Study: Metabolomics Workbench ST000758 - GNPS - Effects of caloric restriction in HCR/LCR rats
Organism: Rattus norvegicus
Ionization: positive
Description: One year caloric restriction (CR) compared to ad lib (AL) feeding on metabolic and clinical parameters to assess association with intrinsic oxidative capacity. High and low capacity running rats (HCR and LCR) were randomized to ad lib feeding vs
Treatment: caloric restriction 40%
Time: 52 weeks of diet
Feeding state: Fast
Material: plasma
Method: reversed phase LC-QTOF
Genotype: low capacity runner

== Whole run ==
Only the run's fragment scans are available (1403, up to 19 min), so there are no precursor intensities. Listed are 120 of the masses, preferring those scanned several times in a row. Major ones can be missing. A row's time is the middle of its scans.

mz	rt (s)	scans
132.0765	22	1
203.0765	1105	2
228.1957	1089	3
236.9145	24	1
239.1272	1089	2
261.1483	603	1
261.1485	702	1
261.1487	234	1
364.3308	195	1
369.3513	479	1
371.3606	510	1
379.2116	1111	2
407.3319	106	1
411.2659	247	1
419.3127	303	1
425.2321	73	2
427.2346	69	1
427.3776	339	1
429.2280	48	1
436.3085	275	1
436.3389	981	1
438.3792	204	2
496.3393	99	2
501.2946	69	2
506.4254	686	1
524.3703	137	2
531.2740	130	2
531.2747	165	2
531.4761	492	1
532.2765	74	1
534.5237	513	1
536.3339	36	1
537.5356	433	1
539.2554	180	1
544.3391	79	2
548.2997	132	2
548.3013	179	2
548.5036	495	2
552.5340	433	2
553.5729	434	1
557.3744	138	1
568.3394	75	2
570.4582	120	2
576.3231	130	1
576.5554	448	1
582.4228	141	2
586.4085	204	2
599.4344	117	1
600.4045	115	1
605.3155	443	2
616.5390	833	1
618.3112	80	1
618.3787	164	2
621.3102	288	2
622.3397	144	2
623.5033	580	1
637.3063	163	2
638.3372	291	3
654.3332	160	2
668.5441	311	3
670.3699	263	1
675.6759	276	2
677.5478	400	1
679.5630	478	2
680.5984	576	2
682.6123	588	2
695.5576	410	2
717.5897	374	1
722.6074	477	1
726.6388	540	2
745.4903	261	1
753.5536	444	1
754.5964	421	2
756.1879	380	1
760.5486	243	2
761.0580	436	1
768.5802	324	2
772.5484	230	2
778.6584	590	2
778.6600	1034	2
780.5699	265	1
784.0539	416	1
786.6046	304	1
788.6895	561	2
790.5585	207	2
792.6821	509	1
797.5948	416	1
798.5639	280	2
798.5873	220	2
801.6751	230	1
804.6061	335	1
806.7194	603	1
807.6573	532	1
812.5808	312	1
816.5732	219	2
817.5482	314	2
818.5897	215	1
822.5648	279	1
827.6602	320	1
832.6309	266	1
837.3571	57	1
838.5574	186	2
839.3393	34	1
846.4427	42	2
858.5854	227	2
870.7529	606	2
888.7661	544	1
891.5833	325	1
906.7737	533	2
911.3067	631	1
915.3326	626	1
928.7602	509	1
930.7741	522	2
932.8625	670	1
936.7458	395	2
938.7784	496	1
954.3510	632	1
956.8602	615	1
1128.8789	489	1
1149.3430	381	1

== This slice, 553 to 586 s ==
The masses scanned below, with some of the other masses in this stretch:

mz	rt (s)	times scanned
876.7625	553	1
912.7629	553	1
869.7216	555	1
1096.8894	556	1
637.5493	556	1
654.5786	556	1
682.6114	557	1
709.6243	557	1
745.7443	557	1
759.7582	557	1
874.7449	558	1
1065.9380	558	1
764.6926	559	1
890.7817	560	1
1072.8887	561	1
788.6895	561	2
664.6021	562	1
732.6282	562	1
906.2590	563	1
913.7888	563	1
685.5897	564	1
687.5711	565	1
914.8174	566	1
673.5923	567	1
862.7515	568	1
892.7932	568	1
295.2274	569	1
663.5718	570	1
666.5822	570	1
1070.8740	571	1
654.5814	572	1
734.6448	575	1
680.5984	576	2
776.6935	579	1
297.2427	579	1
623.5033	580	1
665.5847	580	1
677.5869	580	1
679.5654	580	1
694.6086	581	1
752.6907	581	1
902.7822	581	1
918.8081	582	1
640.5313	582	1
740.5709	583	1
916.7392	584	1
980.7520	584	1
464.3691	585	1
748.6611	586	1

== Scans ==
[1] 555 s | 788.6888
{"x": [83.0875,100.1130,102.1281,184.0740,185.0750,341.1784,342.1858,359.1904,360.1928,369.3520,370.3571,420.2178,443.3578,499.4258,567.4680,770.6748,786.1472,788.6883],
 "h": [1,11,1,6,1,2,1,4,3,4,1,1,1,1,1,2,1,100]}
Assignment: Small ions: 102.1281 C6H16N+, 100.1130 C6H14N+.

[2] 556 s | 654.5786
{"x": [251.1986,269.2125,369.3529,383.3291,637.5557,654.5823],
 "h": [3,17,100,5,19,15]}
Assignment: Likely formula C43H72O3 ([M+NH4]+, ion C43H76NO3+). Confidence 0.99.
Assigned peaks:
m/z 269.2125 C16H29O3+
m/z 369.3529 C27H45+
m/z 637.5557 C43H73O3+ (loss of NH3)
m/z 654.5823 C43H76NO3+ (precursor)

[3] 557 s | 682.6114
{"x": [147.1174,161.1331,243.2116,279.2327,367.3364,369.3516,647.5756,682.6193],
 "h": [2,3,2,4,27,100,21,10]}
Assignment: The ion is C45H80NO3+. Confidence 1.00. Likely class: Steroids and steroid derivatives.
Assigned peaks:
m/z 367.3364 C27H43+
m/z 369.3516 C27H45+
m/z 647.5756 C45H75O2+ (loss of H2O + NH3)
m/z 682.6193 C45H80NO3+ (precursor)

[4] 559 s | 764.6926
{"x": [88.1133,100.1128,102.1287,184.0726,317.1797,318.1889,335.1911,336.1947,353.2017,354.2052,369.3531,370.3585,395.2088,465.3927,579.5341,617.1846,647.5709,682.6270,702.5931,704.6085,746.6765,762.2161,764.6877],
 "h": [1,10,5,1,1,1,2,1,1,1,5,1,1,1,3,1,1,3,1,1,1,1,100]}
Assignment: Ion formula probably C51H90NO3+. This scan alone may not settle the call. Confidence 0.70.
Assigned peaks:
m/z 369.3531 C27H45+
m/z 764.6877 C51H90NO3+ (precursor)

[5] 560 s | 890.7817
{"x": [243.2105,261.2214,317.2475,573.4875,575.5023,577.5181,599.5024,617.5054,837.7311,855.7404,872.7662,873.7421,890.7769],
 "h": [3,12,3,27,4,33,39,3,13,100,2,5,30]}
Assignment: Likely formula C55H100O7 ([M+NH4]+, ion C55H104NO7+). Confidence 0.99.
Assigned peaks:
m/z 261.2214 C18H29O+
m/z 573.4875 C37H65O4+
m/z 577.5181 C37H69O4+
m/z 837.7311 C55H97O5+ (loss of 2 H2O + NH3)
m/z 855.7404 C55H99O6+ (loss of H2O + NH3)
m/z 890.7769 C55H104NO7+ (precursor)

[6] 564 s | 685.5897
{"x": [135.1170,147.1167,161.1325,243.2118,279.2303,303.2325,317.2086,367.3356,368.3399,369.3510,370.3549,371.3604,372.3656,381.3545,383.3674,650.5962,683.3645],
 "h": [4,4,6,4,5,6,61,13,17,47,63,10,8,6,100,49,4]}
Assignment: Ion formula probably C48H77O2+. This ion alone may not settle the call.

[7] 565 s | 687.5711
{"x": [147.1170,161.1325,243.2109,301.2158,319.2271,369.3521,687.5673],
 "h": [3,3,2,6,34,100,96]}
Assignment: Candidate ion formulas, none certain: C47H75O3+, score 0.58. If right, neutral C47H74O3, [M+H]+. Under C47H75O3+: fragments: 369.3521 C27H45+, 319.2271 C20H31O3+, 301.2158 C20H29O2+.

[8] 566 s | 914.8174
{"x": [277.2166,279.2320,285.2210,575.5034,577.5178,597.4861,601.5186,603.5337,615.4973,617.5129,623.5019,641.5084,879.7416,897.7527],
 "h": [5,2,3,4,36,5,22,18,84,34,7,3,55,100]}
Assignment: Ion formula probably C58H108NO6+. Confidence 0.60.
Assigned peaks:
m/z 277.2166 C18H29O2+
m/z 575.5034 C37H67O4+
m/z 577.5178 C37H69O4+
m/z 601.5186 C39H69O4+
m/z 603.5337 C39H71O4+
m/z 615.4973 C39H67O5+
m/z 617.5129 C39H69O5+

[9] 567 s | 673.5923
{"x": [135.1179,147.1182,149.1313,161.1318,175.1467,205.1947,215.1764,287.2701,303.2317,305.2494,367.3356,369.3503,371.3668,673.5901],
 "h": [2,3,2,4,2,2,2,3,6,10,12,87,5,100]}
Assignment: Likely the lipid CE 20:4 (C47H76O2, [M+H]+). This scan alone may not settle the call. Confidence 0.82.
Assigned peaks:
m/z 161.1318 C12H17+
m/z 303.2317 C20H31O2+
m/z 305.2494 C20H33O2+
m/z 367.3356 C27H43+
m/z 369.3503 C27H45+
m/z 371.3668 C27H47+
m/z 673.5901 C47H77O2+ (precursor)

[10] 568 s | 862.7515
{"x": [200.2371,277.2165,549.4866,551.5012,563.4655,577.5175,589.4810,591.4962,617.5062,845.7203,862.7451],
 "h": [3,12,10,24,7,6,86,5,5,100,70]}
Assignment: Likely formula C53H96O7 ([M+NH4]+, ion C53H100NO7+). Confidence 0.94. Likely class: Glycerolipids.
Assigned peaks:
m/z 277.2165 C18H29O2+
m/z 549.4866 C35H65O4+
m/z 563.4655 C35H63O5+
m/z 577.5175 C37H69O4+
m/z 589.4810 C37H65O5+
m/z 591.4962 C37H67O5+
m/z 845.7203 C53H97O7+ (loss of NH3)
m/z 862.7451 C53H100NO7+ (precursor)

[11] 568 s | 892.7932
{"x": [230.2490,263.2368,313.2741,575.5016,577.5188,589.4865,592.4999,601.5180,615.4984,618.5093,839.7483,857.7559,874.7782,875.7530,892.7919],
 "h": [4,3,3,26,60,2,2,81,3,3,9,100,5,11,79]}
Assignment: Likely formula C55H102O7 ([M+NH4]+, ion C55H106NO7+). Confidence 0.95.
Assigned peaks:
m/z 230.2490 C14H32NO+
m/z 575.5016 C37H67O4+
m/z 577.5188 C37H69O4+
m/z 839.7483 C55H99O5+ (loss of 2 H2O + NH3)
m/z 857.7559 C55H101O6+ (loss of H2O + NH3)
m/z 892.7919 C55H106NO7+ (precursor)

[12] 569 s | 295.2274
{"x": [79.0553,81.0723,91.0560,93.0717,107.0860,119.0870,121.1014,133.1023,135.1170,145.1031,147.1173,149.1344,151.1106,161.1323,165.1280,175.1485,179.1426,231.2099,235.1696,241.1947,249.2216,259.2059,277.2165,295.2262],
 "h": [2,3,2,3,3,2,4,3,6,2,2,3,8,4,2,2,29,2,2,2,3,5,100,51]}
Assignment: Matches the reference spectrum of FA 18:3;O: C18H30O3, ion [M+H]+.
Assigned peaks:
m/z 79.0553 C6H7+
m/z 107.0860 C8H11+
m/z 121.1014 C9H13+
m/z 133.1023 C10H13+
m/z 135.1170 C10H15+
m/z 147.1173 C11H15+
m/z 161.1323 C12H17+
m/z 165.1280 C11H17O+
m/z 175.1485 C13H19+
m/z 179.1426 C12H19O+
m/z 231.2099 C17H27+ (loss of CH2O2 + H2O)
m/z 235.1696 C15H23O2+ (loss of C3H8O)
m/z 241.1947 C18H25+ (loss of 3 H2O)
m/z 249.2216 C17H29O+ (loss of CH2O2)
m/z 259.2059 C18H27O+ (loss of 2 H2O)
m/z 277.2165 C18H29O2+ (loss of H2O)
m/z 295.2262 C18H31O3+ (precursor)

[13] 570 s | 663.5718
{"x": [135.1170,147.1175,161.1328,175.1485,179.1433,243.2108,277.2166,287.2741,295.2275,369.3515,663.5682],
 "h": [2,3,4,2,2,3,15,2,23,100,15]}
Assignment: Likely formula C45H74O3 ([M+H]+, ion C45H75O3+). Confidence 1.00.
Assigned peaks:
m/z 277.2166 C18H29O2+
m/z 295.2275 C18H31O3+
m/z 369.3515 C27H45+
m/z 663.5682 C45H75O3+ (precursor)
Ranked candidates for C45H74O3 [M+H]+:
14% CCCCCc1oc(CCCCCCC(=O)OC2CCC3(C)C(=CCC4C3CCC3(C)C(C(C)CCCC(C)C)CCC43)C2)c(C)c1C
86% none of these

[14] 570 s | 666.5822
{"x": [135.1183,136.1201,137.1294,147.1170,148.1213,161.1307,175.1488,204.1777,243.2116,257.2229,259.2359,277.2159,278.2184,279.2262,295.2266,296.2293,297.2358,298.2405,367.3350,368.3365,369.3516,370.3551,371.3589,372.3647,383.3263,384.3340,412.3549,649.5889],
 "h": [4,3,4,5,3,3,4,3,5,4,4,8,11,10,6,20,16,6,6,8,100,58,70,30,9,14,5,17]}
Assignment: Ion formula probably C44H76NO3+.

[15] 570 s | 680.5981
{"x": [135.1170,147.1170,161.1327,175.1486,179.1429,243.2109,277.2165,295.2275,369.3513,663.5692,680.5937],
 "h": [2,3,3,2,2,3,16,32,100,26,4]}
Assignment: Likely formula C45H74O3 ([M+NH4]+, ion C45H78NO3+). Confidence 1.00. Likely class: Steroids and steroid derivatives.
Assigned peaks:
m/z 277.2165 C18H29O2+
m/z 295.2275 C18H31O3+
m/z 369.3513 C27H45+
m/z 663.5692 C45H75O3+ (loss of NH3)
m/z 680.5937 C45H78NO3+ (precursor)
Ranked candidates for C45H74O3 [M+NH4]+:
14% CCCCCc1oc(CCCCCCC(=O)OC2CCC3(C)C(=CCC4C3CCC3(C)C(C(C)CCCC(C)C)CCC43)C2)c(C)c1C
10% CCCc1oc(CCCCCCCCC(=O)OC2CCC3(C)C(=CCC4C3CCC3(C)C(C(C)CCCC(C)C)CCC43)C2)c(C)c1C
76% none of these

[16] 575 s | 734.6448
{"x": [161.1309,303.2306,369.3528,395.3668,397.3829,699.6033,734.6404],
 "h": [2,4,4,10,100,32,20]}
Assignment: Likely formula C49H80O3 ([M+NH4]+, ion C49H84NO3+). Confidence 0.96. Likely class: Steroids and steroid derivatives.
Assigned peaks:
m/z 369.3528 C27H45+
m/z 395.3668 C29H47+
m/z 397.3829 C29H49+
m/z 734.6404 C49H84NO3+ (precursor)
Ranked candidates for C49H80O3 [M+NH4]+:
6% CCCCCC=CCC=CCC=CC=CC(O)CCCC(=O)OC1CCC2(C)C(=CCC3C2CCC2(C)C(C(C)CCC(CC)C(C)C)CCC32)C1 (in silico)
4% CCCCCC(O)C=CC=CCC=CCC=CCCCC(=O)OC1CCC2(C)C(=CCC3C2CCC2(C)C(C(C)CCC(CC)C(C)C)CCC32)C1 (in silico)
90% none of these

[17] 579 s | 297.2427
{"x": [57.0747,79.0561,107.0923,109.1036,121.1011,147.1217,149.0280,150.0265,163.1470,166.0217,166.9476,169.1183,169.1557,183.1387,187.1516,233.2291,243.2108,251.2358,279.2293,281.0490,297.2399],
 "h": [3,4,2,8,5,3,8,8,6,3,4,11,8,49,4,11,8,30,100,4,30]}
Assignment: Likely formula C18H32O3 ([M+H]+, ion C18H33O3+).

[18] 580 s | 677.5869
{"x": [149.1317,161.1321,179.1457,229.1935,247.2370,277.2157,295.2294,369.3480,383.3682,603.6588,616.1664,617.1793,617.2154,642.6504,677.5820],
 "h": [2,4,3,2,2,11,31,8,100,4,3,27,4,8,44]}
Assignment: Ion formula probably C46H77O3+. This scan alone may not settle the call. Confidence 0.77.
Assigned peaks:
m/z 277.2157 C18H29O2+
m/z 383.3682 C28H47+
m/z 677.5820 C46H77O3+ (precursor)

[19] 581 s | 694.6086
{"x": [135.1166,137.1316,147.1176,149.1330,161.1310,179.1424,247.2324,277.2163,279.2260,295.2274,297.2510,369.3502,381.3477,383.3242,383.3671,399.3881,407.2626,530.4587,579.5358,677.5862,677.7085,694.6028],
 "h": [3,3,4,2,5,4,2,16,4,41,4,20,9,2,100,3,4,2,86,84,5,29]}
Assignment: The ion is C46H80NO3+. Confidence 0.98.
Assigned peaks:
m/z 147.1176 C11H15+
m/z 179.1424 C12H19O+
m/z 277.2163 C18H29O2+
m/z 295.2274 C18H31O3+
m/z 369.3502 C27H45+
m/z 383.3671 C28H47+
m/z 579.5358 C40H69NO+•
m/z 677.5862 C46H77O3+ (loss of NH3)

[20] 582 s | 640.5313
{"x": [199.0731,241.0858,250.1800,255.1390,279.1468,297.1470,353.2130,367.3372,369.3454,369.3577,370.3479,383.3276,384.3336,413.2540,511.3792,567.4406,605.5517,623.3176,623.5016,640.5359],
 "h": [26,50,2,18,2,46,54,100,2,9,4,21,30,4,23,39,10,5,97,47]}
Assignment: Likely formula C41H66O4 ([M+NH4]+, ion C41H70NO4+). Confidence 0.93.
Assigned peaks:
m/z 241.0858 C15H13O3+
m/z 255.1390 C17H19O2+
m/z 367.3372 C27H43+
m/z 511.3792 C33H51O4+
m/z 567.4406 C37H59O4+ (loss of C4H11N)
m/z 623.5016 C41H67O4+ (loss of NH3)
m/z 640.5359 C41H70NO4+ (precursor)

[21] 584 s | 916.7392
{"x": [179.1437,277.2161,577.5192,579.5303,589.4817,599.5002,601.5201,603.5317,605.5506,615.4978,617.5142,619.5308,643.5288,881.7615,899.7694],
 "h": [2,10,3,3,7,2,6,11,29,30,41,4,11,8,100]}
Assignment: The ion is C59H98NO6+. Confidence 0.95.
Assigned peaks:
m/z 277.2161 C18H29O2+
m/z 589.4817 C37H65O5+
m/z 601.5201 C39H69O4+
m/z 605.5506 C39H73O4+
m/z 615.4978 C39H67O5+
m/z 617.5142 C39H69O5+
m/z 619.5308 C39H71O5+
m/z 643.5288 C41H71O5+

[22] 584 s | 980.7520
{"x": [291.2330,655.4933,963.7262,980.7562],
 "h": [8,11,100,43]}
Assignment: Ion formula probably C58H103NNaO9+. This ion alone may not settle the call. Confidence 0.65.
Assigned peaks:
m/z 291.2330 C19H31O2+
m/z 963.7262 C58H100NaO9+ (loss of NH3)
m/z 980.7562 C58H103NNaO9+ (precursor)

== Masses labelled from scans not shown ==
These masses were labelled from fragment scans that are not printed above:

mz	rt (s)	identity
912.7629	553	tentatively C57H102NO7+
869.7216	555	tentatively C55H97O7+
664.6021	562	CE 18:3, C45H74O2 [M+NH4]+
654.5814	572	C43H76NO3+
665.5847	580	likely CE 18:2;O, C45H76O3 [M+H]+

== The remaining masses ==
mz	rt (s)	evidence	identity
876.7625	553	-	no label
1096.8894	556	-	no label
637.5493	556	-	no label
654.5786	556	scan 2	probably C43H72O3 [M+NH4]+
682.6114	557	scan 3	C45H80NO3+
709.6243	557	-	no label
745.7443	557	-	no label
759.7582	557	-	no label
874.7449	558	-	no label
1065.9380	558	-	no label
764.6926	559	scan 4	tentatively C51H90NO3+
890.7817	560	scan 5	probably C55H100O7 [M+NH4]+
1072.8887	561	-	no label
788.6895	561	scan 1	no label
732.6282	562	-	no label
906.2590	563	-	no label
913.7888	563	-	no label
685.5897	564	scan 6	tentatively C48H77O2+
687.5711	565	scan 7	no label
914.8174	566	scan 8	tentatively C58H108NO6+
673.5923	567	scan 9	likely CE 20:4, C47H76O2 [M+H]+
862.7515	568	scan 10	probably C53H96O7 [M+NH4]+
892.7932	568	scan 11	probably C55H102O7 [M+NH4]+
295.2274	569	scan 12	putatively FA 18:3;O, C18H30O3 [M+H]+
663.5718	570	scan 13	probably C45H74O3 [M+H]+
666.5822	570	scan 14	tentatively C44H76NO3+
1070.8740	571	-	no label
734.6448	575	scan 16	probably C49H80O3 [M+NH4]+
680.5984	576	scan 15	probably C45H74O3 [M+NH4]+
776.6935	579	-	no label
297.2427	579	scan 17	probably C18H32O3 [M+H]+
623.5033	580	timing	probably [M+H]+ of the molecule that gives 640.5313 (C41H66O4)
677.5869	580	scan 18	tentatively C46H77O3+
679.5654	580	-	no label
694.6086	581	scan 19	C46H80NO3+
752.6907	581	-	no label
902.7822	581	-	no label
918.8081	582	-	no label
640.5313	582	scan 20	probably C41H66O4 [M+NH4]+
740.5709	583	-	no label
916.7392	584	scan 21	C59H98NO6+
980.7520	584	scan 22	tentatively C58H103NNaO9+
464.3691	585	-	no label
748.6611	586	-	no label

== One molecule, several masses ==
- At 582 s, 2 masses probably come from one molecule, C41H66O4: 640.5313 [M+NH4]+ and 623.5033 [M+H]+.